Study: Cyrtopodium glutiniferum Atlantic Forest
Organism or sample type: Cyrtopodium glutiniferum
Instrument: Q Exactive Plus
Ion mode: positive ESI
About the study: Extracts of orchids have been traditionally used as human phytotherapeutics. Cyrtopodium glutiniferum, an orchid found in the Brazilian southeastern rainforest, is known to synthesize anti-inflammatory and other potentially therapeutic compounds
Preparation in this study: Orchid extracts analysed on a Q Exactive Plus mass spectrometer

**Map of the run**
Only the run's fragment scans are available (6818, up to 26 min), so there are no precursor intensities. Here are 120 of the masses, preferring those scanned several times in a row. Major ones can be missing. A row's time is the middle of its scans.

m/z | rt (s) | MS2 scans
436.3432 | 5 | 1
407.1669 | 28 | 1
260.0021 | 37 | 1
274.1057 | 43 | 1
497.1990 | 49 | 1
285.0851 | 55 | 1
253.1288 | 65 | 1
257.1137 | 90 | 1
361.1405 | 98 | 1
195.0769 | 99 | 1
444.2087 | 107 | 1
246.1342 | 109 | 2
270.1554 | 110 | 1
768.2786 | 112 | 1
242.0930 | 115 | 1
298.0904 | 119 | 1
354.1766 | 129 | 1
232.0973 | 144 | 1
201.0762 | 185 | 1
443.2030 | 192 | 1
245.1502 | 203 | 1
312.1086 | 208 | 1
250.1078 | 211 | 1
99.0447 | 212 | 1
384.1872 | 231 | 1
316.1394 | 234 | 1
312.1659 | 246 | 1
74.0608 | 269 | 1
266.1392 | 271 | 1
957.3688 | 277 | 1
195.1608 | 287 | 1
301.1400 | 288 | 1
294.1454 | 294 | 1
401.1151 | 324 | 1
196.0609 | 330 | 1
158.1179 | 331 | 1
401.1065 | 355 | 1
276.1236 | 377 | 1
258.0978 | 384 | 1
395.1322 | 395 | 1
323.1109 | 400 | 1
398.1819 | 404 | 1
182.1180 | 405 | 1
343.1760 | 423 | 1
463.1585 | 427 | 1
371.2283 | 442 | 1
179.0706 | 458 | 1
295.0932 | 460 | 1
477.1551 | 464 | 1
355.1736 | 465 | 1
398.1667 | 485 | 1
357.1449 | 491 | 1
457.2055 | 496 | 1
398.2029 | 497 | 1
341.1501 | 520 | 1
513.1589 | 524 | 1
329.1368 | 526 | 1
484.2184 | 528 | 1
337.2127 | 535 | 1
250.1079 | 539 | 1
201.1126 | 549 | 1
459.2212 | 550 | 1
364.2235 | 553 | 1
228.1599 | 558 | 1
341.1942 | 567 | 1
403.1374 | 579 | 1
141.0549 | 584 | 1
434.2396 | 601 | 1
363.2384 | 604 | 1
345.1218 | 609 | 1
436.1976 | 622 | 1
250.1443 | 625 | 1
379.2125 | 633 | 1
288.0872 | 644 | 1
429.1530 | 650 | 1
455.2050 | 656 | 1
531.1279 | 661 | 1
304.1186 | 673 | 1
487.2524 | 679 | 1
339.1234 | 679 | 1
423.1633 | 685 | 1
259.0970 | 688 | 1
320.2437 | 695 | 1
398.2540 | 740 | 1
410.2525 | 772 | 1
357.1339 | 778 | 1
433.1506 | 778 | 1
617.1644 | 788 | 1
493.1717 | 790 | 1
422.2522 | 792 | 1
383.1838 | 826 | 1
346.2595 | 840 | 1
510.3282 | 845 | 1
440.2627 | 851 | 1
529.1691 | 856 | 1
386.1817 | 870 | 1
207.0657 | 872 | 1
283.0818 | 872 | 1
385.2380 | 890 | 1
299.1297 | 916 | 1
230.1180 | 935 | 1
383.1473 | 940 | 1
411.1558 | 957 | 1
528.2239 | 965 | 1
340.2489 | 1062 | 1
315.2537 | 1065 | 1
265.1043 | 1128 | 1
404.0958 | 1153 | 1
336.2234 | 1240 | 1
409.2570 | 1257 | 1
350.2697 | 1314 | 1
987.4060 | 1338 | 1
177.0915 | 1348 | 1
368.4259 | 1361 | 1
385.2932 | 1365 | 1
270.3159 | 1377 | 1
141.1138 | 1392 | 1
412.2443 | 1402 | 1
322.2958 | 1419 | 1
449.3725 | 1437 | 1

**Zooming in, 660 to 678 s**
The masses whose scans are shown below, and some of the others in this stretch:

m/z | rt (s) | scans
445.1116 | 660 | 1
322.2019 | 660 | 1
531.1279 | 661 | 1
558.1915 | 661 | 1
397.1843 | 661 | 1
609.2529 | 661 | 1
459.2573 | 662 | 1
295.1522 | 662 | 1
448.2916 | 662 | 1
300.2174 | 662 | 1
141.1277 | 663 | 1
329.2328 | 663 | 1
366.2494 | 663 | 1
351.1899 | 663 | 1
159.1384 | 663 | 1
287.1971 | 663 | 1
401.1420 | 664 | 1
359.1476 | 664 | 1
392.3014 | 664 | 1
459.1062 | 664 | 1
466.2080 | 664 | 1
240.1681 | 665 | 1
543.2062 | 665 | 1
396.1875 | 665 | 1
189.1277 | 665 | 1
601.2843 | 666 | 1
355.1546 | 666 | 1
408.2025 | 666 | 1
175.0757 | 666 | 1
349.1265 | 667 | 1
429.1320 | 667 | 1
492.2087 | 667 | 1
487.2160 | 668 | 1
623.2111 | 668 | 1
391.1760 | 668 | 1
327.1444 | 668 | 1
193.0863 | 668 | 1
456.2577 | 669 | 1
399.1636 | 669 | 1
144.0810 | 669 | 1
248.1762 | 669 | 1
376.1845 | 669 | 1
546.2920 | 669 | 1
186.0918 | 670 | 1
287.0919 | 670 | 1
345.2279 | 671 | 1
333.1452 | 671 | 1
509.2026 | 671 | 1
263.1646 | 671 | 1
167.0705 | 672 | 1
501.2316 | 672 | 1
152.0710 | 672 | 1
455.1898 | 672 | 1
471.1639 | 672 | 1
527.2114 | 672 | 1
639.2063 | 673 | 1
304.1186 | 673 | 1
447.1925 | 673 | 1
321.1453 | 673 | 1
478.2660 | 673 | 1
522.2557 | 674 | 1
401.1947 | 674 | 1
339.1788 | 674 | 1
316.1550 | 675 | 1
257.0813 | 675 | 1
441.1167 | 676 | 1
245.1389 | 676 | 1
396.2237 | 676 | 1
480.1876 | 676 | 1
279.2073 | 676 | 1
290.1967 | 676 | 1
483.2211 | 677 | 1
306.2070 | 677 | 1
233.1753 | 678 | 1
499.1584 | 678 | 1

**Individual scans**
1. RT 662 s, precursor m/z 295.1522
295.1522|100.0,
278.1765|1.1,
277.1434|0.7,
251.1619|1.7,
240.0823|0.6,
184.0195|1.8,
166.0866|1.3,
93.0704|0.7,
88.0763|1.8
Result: Composition C14H24NaO5+; not identified further. This ion alone may not settle the call.

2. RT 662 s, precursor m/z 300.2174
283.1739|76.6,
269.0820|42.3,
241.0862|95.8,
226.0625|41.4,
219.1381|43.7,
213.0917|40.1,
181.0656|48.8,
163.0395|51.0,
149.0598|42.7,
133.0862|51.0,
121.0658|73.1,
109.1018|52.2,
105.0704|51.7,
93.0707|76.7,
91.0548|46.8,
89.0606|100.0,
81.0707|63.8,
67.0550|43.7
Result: Tentative composition C16H30NO4+. This scan alone may not settle the call. Estimated probability 0.79.
Fragment ions:
  67.0550: C5H7+
  81.0707: C6H9+
  91.0548: C7H7+
  93.0707: C7H9+
  105.0704: C8H9+
  109.1018: C8H13+
  121.0658: C8H9O+
  149.0598: C9H9O2+

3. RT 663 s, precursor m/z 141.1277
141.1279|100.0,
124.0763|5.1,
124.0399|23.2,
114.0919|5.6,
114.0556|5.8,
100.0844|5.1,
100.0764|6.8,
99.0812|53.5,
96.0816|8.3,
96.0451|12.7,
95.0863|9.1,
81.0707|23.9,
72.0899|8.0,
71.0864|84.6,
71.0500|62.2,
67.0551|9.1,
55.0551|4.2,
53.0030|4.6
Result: Likely formula C9H16O ([M+H]+, ion C9H17O+). Estimated probability 0.72.
Fragment ions:
  55.0551: C4H7+
  67.0551: C5H7+
  71.0500: C4H7O+
  71.0864: C5H11+
  81.0707: C6H9+
  95.0863: C7H11+
  99.0812: C6H11O+
  141.1279: precursor
Structure candidates for C9H16O [M+H]+, most likely first:
  1-Nonen-4-one, C=CCC(=O)CCCCC: 0.12
  none of these: 0.88

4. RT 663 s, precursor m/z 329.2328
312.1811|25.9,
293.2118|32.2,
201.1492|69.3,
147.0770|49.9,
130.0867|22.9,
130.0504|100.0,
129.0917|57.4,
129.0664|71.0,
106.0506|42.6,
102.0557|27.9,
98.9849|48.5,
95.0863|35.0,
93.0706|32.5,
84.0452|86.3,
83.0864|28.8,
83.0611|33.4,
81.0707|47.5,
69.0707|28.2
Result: Tentative composition C18H33O5+. This ion alone may not settle the call. Much of the strong signal is not assigned to this ion.

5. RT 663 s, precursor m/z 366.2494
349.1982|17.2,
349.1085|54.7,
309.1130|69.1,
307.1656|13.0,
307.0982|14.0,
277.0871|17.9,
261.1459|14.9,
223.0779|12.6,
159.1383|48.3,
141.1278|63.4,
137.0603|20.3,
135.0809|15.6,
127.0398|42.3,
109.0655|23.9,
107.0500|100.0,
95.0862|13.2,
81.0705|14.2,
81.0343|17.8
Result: Tentative composition C17H36NO7+. Estimated probability 0.51.
Fragment ions:
  81.0343: C5H5O+
  81.0705: C6H9+
  95.0862: C7H11+
  107.0500: C7H7O+
  109.0655: C7H9O+
  127.0398: C6H7O3+
  135.0809: C9H11O+
  137.0603: C8H9O2+
  141.1278: C9H17O+
  159.1383: C9H19O2+

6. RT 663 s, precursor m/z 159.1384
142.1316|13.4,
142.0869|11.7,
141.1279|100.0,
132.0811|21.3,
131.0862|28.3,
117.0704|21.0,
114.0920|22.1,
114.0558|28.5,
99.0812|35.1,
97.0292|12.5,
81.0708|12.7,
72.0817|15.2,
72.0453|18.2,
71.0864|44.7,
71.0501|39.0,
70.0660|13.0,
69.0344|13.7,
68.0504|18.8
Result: Mass differences fit H2O to 141.1279. By mass alone: 141.1279 C9H17O+, 114.0920 C6H12NO+, 99.0812 C6H11O+. No confident formula. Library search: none.

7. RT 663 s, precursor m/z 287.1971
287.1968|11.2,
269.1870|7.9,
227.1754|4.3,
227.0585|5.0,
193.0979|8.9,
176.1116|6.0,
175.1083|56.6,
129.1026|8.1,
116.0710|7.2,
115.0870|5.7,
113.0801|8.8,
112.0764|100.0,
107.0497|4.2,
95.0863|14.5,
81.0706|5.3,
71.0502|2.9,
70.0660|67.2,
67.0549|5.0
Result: Likely formula C14H26N2O4 ([M+H]+, ion C14H27N2O4+). Estimated probability 0.83.
Fragment ions:
  67.0549: C5H7+
  70.0660: C4H8N+
  81.0706: C6H9+
  95.0863: C7H11+
  107.0497: C7H7O+
  112.0764: C6H10NO+
  115.0870: C5H11N2O+
  116.0710: C5H10NO2+
  129.1026: C6H13N2O+
  175.1083: C7H15N2O3+
  269.1870: C14H25N2O3+
  287.1968: precursor
Structure candidates for C14H26N2O4 [M+H]+, most likely first:
  CCCCCCC(=O)NCCCC(NC(C)=O)C(=O)O (in silico): 0.05
  CCCCCCC(=O)NC(CCCNC(C)=O)C(=O)O (in silico): 0.05
  none of these: 0.90

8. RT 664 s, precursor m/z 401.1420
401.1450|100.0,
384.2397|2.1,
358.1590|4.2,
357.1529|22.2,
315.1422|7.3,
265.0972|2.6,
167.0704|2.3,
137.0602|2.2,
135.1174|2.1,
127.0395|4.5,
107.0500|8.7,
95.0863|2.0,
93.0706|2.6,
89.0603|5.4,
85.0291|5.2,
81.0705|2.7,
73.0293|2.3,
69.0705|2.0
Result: Tentative composition C16H26NaO10+. This ion alone may not settle the call. Estimated probability 0.74.
Fragment ions:
  69.0705: C5H9+
  73.0293: C3H5O2+
  81.0705: C6H9+
  85.0291: C4H5O2+
  89.0603: C4H9O2+
  93.0706: C7H9+
  95.0863: C7H11+
  107.0500: C7H7O+
  127.0395: C6H7O3+
  135.1174: C10H15+
  137.0602: C8H9O2+
  167.0704: C9H11O3+
  315.1422: C13H24NaO7+
  357.1529: C15H26NaO8+
  401.1450: precursor

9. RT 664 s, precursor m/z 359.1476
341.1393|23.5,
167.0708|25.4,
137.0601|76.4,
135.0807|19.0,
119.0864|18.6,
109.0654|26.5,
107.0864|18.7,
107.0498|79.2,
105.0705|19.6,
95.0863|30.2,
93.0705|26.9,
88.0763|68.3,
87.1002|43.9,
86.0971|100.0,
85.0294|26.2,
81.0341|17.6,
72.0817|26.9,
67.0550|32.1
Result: Mass differences fit H2O to 341.1393. By mass alone: 135.0807 C9H11O+, 119.0864 C9H11+, 109.0654 C7H9O+, 107.0864 C8H11+, 107.0498 C7H7O+, 105.0705 C8H9+, 95.0863 C7H11+, 93.0705 C7H9+, 88.0763 C4H10NO+, 86.0971 C5H12N+, 81.0341 C5H5O+, 67.0550 C5H7+. Often a marker: 86.0971 (leucine or isoleucine immonium); isomers are possible. No confident formula. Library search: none.

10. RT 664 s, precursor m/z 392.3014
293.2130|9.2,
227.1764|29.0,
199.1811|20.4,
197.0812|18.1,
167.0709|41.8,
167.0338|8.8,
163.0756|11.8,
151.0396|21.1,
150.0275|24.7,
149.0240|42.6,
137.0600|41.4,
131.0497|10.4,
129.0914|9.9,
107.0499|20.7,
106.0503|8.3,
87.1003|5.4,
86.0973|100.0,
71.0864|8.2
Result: By mass alone: 129.0914 C7H13O2+, 107.0499 C7H7O+, 106.0503 C3H8NO3+, 86.0973 C5H12N+. Often a marker: 86.0973 (leucine or isoleucine immonium); isomers are possible. No confident formula. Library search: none.

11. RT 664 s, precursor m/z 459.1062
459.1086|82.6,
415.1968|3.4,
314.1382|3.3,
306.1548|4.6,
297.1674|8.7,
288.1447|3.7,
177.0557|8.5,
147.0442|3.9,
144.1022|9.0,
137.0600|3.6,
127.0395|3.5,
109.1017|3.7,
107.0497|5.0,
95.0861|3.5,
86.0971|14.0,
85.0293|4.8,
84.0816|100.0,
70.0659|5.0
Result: By mass alone: 107.0497 C7H7O+, 86.0971 C5H12N+, 84.0816 C5H10N+, 70.0659 C4H8N+. Often a marker: 84.0816 (lysine or pipecolate immonium); isomers are possible. No confident formula. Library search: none.

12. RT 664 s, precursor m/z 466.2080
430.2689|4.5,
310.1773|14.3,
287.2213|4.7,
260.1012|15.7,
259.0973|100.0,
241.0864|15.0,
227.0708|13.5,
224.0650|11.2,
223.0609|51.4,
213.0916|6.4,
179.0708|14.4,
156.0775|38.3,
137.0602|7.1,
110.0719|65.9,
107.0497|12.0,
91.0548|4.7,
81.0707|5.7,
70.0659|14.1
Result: By mass alone: 156.0775 C6H10N3O2+, 110.0719 C5H8N3+, 107.0497 C7H7O+, 81.0707 C6H9+, 70.0659 C4H8N+. Often a marker: 110.0719 (histidine immonium); isomers are possible. No confident formula. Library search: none.

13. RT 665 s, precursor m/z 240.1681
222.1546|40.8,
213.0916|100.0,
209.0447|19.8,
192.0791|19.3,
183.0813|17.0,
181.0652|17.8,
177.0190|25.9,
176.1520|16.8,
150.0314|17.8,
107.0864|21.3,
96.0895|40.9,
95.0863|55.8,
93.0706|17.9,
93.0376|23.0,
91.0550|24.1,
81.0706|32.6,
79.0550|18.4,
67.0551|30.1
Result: Mass differences fit CH2O2 + H2O to 176.1520. No confident formula. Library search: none.

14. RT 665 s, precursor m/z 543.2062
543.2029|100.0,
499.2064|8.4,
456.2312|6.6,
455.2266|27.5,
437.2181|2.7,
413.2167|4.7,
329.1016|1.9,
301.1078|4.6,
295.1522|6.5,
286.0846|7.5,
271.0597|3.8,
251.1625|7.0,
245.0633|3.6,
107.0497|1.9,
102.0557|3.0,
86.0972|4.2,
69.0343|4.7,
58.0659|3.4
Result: By mass alone: 107.0497 C7H7O+, 102.0557 C4H8NO2+, 86.0972 C5H12N+, 69.0343 C4H5O+. Often a marker: 86.0972 (leucine or isoleucine immonium); isomers are possible. No confident formula. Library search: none.

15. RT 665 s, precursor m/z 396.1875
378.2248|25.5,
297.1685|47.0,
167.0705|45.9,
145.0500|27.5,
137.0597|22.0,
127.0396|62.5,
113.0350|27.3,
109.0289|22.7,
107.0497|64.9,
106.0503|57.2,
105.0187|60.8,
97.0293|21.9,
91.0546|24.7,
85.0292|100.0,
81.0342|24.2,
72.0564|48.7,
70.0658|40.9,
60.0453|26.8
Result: Tentative composition C16H30NO10+. Estimated probability 0.77.
Fragment ions:
  81.0342: C5H5O+
  85.0292: C4H5O2+
  91.0546: C7H7+
  97.0293: C5H5O2+
  105.0187: C3H5O4+
  107.0497: C7H7O+
  109.0289: C6H5O2+
  127.0396: C6H7O3+
  137.0597: C8H9O2+
  145.0500: C6H9O4+
  167.0705: C9H11O3+

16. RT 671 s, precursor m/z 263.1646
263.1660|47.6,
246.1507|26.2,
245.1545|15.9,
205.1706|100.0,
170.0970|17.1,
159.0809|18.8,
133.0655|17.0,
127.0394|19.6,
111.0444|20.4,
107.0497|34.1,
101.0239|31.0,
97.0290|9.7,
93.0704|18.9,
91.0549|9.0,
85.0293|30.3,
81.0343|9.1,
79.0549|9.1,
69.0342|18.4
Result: Composition C16H23O3+; not identified further. Estimated probability 1.00.
Fragment ions:
  69.0342: C4H5O+
  79.0549: C6H7+
  81.0343: C5H5O+
  85.0293: C4H5O2+
  91.0549: C7H7+
  93.0704: C7H9+
  97.0290: C5H5O2+
  101.0239: C4H5O3+
  107.0497: C7H7O+
  111.0444: C6H7O2+
  127.0394: C6H7O3+
  133.0655: C9H9O+
  159.0809: C11H11O+
  245.1545: C16H21O2+
  263.1660: precursor

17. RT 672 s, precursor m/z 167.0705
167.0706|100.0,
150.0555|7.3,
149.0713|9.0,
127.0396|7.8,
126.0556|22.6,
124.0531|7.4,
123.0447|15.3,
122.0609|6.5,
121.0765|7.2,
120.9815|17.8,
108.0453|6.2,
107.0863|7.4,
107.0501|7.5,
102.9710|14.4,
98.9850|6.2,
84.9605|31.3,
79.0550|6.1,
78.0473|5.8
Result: Composition C9H11O3+; not identified further.

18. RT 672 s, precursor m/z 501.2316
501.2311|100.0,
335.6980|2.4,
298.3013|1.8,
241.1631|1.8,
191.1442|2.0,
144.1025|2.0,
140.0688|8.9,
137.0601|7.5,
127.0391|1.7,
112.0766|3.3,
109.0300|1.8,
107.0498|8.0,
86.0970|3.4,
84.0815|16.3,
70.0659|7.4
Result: By mass alone: 144.1025 C7H14NO2+, 112.0766 C6H10NO+, 107.0498 C7H7O+, 86.0970 C5H12N+, 84.0815 C5H10N+, 70.0659 C4H8N+. Often a marker: 86.0970 (leucine or isoleucine immonium), 84.0815 (lysine or pipecolate immonium), 70.0659 (proline immonium); isomers are possible. No confident formula. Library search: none.

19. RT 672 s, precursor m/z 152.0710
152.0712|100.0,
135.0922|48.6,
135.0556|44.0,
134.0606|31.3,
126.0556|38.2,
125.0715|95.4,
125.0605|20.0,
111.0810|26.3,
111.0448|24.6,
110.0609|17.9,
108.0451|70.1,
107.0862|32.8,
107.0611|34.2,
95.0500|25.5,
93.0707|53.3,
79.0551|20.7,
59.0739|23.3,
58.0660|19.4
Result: Composition C8H10NO2+; not identified further. Estimated probability 0.99.
Fragment ions:
  79.0551: C6H7+
  93.0707: C7H9+
  95.0500: C6H7O+
  108.0451: C6H6NO+
  110.0609: C6H8NO+
  111.0448: C6H7O2+
  125.0605: C7H9O2+
  126.0556: C6H8NO2+
  134.0606: C8H8NO+
  152.0712: precursor

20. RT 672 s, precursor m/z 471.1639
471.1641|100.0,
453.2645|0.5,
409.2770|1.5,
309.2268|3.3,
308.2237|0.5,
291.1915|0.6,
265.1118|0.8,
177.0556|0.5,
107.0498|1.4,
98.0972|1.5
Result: Composition C20H32KO10+; not identified further. This ion alone may not settle the call.

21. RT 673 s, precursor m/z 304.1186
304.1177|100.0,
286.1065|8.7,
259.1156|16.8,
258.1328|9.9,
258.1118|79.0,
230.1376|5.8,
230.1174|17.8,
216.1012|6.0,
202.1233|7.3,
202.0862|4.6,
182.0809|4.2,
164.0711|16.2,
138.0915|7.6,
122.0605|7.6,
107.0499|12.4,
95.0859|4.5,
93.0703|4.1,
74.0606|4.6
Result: By mass alone: 122.0605 C7H8NO+, 107.0499 C7H7O+, 95.0859 C7H11+, 93.0703 C7H9+, 74.0606 C3H8NO+. No confident formula. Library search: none.

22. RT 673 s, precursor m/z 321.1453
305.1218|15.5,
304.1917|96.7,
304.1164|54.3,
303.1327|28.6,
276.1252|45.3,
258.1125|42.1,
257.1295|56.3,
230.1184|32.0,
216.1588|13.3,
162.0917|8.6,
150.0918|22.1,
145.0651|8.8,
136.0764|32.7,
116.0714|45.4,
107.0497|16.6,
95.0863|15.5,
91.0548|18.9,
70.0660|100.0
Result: Tentative composition C16H21N2O5+. Estimated probability 0.82.
Fragment ions:
  70.0660: C4H8N+
  91.0548: C7H7+
  95.0863: C7H11+
  107.0497: C7H7O+
  116.0714: C5H10NO2+
  136.0764: C8H10NO+
  145.0651: C10H9O+
  150.0918: C9H12NO+
  162.0917: C10H12NO+
  230.1184: C14H16NO2+
  257.1295: C15H17N2O2+
  276.1252: C15H18NO4+

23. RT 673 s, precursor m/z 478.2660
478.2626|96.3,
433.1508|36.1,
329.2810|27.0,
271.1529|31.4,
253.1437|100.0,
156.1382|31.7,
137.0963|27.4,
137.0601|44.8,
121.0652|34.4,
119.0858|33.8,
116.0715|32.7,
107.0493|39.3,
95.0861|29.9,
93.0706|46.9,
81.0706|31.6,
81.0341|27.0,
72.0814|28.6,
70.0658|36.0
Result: By mass alone: 121.0652 C8H9O+, 119.0858 C9H11+, 116.0715 C5H10NO2+, 107.0493 C7H7O+, 95.0861 C7H11+, 93.0706 C7H9+, 81.0706 C6H9+, 81.0341 C5H5O+, 72.0814 C4H10N+, 70.0658 C4H8N+. Often a marker: 70.0658 (proline immonium); isomers are possible. No confident formula. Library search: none.

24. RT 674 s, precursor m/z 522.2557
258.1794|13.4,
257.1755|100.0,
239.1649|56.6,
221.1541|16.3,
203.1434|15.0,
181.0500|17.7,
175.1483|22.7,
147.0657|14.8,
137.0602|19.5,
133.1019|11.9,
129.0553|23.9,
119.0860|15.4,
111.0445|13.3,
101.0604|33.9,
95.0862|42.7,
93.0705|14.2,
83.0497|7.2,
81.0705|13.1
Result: Likely formula C23H36O12 ([M+NH4]+, ion C23H40NO12+). Estimated probability 0.77.
Fragment ions:
  81.0705: C6H9+
  83.0497: C5H7O+
  93.0705: C7H9+
  95.0862: C7H11+
  101.0604: C5H9O2+
  111.0445: C6H7O2+
  119.0860: C9H11+
  129.0553: C6H9O3+
  133.1019: C10H13+
  137.0602: C8H9O2+
  147.0657: C6H11O4+
  175.1483: C13H19+
  181.0500: C9H9O4+
  203.1434: C14H19O+
  221.1541: C14H21O2+
  239.1649: C14H23O3+
  257.1755: C14H25O4+

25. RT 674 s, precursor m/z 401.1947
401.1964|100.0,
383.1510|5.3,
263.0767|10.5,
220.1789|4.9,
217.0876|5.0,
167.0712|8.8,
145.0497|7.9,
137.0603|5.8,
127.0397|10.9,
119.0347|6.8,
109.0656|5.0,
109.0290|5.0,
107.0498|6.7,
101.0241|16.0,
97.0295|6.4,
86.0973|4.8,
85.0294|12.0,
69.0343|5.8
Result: By mass alone: 167.0712 C9H11O3+, 127.0397 C6H7O3+, 119.0347 C4H7O4+, 109.0656 C7H9O+, 109.0290 C6H5O2+, 107.0498 C7H7O+, 101.0241 C4H5O3+, 86.0973 C5H12N+, 69.0343 C4H5O+. Often a marker: 86.0973 (leucine or isoleucine immonium); isomers are possible. No confident formula. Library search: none.

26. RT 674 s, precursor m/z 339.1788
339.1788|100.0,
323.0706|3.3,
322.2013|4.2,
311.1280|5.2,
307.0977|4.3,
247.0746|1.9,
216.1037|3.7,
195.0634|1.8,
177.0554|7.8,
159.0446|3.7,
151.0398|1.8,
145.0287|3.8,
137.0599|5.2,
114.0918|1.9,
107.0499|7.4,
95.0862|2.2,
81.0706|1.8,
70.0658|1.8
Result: By mass alone: 114.0918 C6H12NO+, 107.0499 C7H7O+, 95.0862 C7H11+, 81.0706 C6H9+, 70.0658 C4H8N+. Often a marker: 70.0658 (proline immonium); isomers are possible. No confident formula. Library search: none.

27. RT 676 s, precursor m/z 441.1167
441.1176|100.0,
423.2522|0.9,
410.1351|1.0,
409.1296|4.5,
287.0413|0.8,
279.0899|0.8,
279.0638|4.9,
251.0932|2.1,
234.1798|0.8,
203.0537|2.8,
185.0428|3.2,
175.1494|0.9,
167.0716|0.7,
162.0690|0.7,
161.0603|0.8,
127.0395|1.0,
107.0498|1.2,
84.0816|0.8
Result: Mass differences fit C6H10O5 to 279.0638. By mass alone: 167.0716 C9H11O3+, 127.0395 C6H7O3+, 107.0498 C7H7O+, 84.0816 C5H10N+. Often a marker: 84.0816 (lysine or pipecolate immonium); isomers are possible. No confident formula. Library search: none.

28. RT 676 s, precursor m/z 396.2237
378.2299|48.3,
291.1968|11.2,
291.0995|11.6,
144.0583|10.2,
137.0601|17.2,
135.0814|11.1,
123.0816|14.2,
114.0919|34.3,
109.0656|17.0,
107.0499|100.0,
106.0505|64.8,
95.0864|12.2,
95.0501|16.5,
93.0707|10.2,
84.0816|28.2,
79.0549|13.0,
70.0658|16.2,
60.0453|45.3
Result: By mass alone: 135.0814 C9H11O+, 123.0816 C8H11O+, 114.0919 C6H12NO+, 109.0656 C7H9O+, 107.0499 C7H7O+, 106.0505 C3H8NO3+, 95.0864 C7H11+, 95.0501 C6H7O+, 93.0707 C7H9+, 84.0816 C5H10N+, 79.0549 C6H7+, 70.0658 C4H8N+. Often a marker: 84.0816 (lysine or pipecolate immonium), 70.0658 (proline immonium); isomers are possible. No confident formula. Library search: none.

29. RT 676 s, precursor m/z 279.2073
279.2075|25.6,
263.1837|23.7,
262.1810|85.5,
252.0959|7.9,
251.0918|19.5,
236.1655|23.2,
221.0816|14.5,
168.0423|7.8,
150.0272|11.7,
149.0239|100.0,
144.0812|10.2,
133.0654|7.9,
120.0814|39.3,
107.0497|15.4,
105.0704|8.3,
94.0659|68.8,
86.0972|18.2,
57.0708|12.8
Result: Composition C16H27N2O2+; not identified further. Estimated probability 0.99.
Fragment ions:
  57.0708: C4H9+
  86.0972: C5H12N+
  94.0659: C6H8N+
  105.0704: C8H9+
  107.0497: C7H7O+
  120.0814: C8H10N+
  133.0654: C9H9O+
  144.0812: C10H10N+
  236.1655: C14H22NO2+
  262.1810: C16H24NO2+
  279.2075: precursor

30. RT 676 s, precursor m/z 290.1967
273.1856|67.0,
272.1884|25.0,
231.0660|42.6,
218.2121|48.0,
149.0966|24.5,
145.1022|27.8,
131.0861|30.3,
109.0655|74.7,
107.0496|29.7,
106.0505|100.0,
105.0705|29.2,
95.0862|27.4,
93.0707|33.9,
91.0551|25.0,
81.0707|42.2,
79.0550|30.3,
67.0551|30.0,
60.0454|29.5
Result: Tentative composition C14H28NO5+. Estimated probability 0.65.
Fragment ions:
  60.0454: C2H6NO+
  67.0551: C5H7+
  79.0550: C6H7+
  81.0707: C6H9+
  91.0551: C7H7+
  93.0707: C7H9+
  95.0862: C7H11+
  105.0705: C8H9+
  106.0505: C3H8NO3+
  107.0496: C7H7O+
  109.0655: C7H9O+
  131.0861: C10H11+
  145.1022: C11H13+
  149.0966: C10H13O+
  218.2121: C12H28NO2+

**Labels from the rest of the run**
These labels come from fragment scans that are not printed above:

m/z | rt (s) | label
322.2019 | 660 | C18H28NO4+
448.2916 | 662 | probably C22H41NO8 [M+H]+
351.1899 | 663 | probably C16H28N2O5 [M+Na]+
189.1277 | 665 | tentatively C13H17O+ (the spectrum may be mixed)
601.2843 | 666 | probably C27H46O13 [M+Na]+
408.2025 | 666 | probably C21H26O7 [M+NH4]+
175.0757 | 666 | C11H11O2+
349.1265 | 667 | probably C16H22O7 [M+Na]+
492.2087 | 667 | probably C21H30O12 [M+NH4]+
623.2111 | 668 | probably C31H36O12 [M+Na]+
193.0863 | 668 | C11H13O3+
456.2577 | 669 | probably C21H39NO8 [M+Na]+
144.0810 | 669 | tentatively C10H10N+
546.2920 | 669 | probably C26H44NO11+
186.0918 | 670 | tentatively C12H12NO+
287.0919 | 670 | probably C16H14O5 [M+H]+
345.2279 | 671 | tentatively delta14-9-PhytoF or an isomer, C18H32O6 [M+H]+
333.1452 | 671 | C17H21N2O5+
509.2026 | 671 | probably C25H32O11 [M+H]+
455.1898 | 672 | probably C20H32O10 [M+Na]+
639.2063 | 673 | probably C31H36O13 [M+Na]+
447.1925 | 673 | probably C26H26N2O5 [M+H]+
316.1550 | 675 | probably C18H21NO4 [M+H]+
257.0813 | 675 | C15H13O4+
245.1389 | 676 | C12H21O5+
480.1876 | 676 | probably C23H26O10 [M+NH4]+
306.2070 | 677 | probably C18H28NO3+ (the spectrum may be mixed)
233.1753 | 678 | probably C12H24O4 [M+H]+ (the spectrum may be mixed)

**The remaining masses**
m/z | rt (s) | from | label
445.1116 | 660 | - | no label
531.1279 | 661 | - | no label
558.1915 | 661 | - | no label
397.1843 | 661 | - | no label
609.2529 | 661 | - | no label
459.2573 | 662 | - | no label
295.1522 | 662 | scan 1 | probably C14H24NaO5+
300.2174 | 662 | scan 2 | tentatively C16H30NO4+
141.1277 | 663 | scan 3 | probably C9H16O [M+H]+
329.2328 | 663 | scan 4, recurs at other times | tentatively C18H33O5+ (the spectrum may be mixed) (perhaps background, or a peak's tail)
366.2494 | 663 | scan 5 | tentatively C17H36NO7+
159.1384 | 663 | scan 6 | no label
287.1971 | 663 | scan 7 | probably C14H26N2O4 [M+H]+
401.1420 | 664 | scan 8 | tentatively C16H26NaO10+
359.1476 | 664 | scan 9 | no label
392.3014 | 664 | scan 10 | no label
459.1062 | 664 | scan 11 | no label
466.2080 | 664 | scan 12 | no label
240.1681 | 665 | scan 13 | no label
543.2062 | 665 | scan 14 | no label
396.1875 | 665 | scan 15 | tentatively C16H30NO10+
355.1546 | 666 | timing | probably [M+H-2H2O]+ of the molecule that gives 408.2025 (C21H26O7)
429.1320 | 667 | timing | probably [M+K]+ of the molecule that gives 408.2025 (C21H26O7)
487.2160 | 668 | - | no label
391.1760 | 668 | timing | probably [M+H]+ of the molecule that gives 408.2025 (C21H26O7)
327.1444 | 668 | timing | probably [M+H]+ of the molecule that gives 349.1265 (C16H22O7)
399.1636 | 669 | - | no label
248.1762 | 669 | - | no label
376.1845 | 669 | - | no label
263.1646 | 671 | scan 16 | C16H23O3+
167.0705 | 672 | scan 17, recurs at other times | probably C9H11O3+ (perhaps background, or a peak's tail)
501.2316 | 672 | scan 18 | no label
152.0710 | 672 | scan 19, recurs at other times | C8H10NO2+ (perhaps background, or a peak's tail)
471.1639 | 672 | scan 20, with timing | probably [M+K]+ of the molecule that gives 455.1898 (C20H32O10)
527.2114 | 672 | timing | probably [M+Na]+ of the molecule that gives 522.2557 (C23H36O12)
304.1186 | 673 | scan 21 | no label
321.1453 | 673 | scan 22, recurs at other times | tentatively C16H21N2O5+ (perhaps background, or a peak's tail)
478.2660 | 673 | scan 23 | no label
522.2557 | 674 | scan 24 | probably C23H36O12 [M+NH4]+
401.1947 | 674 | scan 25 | no label
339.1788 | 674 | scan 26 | no label
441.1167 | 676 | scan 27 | no label
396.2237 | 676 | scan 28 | no label
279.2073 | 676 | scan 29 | C16H27N2O2+
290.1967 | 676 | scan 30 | tentatively C14H28NO5+
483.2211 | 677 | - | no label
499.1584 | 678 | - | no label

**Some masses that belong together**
- At 666 s, 4 masses probably come from one molecule, C21H26O7: 408.2025 [M+NH4]+, 391.1760 [M+H]+, 429.1320 [M+K]+ and 355.1546 [M+H-2H2O]+.
- At 667 s, 2 masses probably come from one molecule, C16H22O7: 349.1265 [M+Na]+ and 327.1444 [M+H]+.
- At 672 s, 2 masses probably come from one molecule, C20H32O10: 455.1898 [M+Na]+ and 471.1639 [M+K]+.
- At 674 s, 2 masses probably come from one molecule, C23H36O12: 522.2557 [M+NH4]+ and 527.2114 [M+Na]+.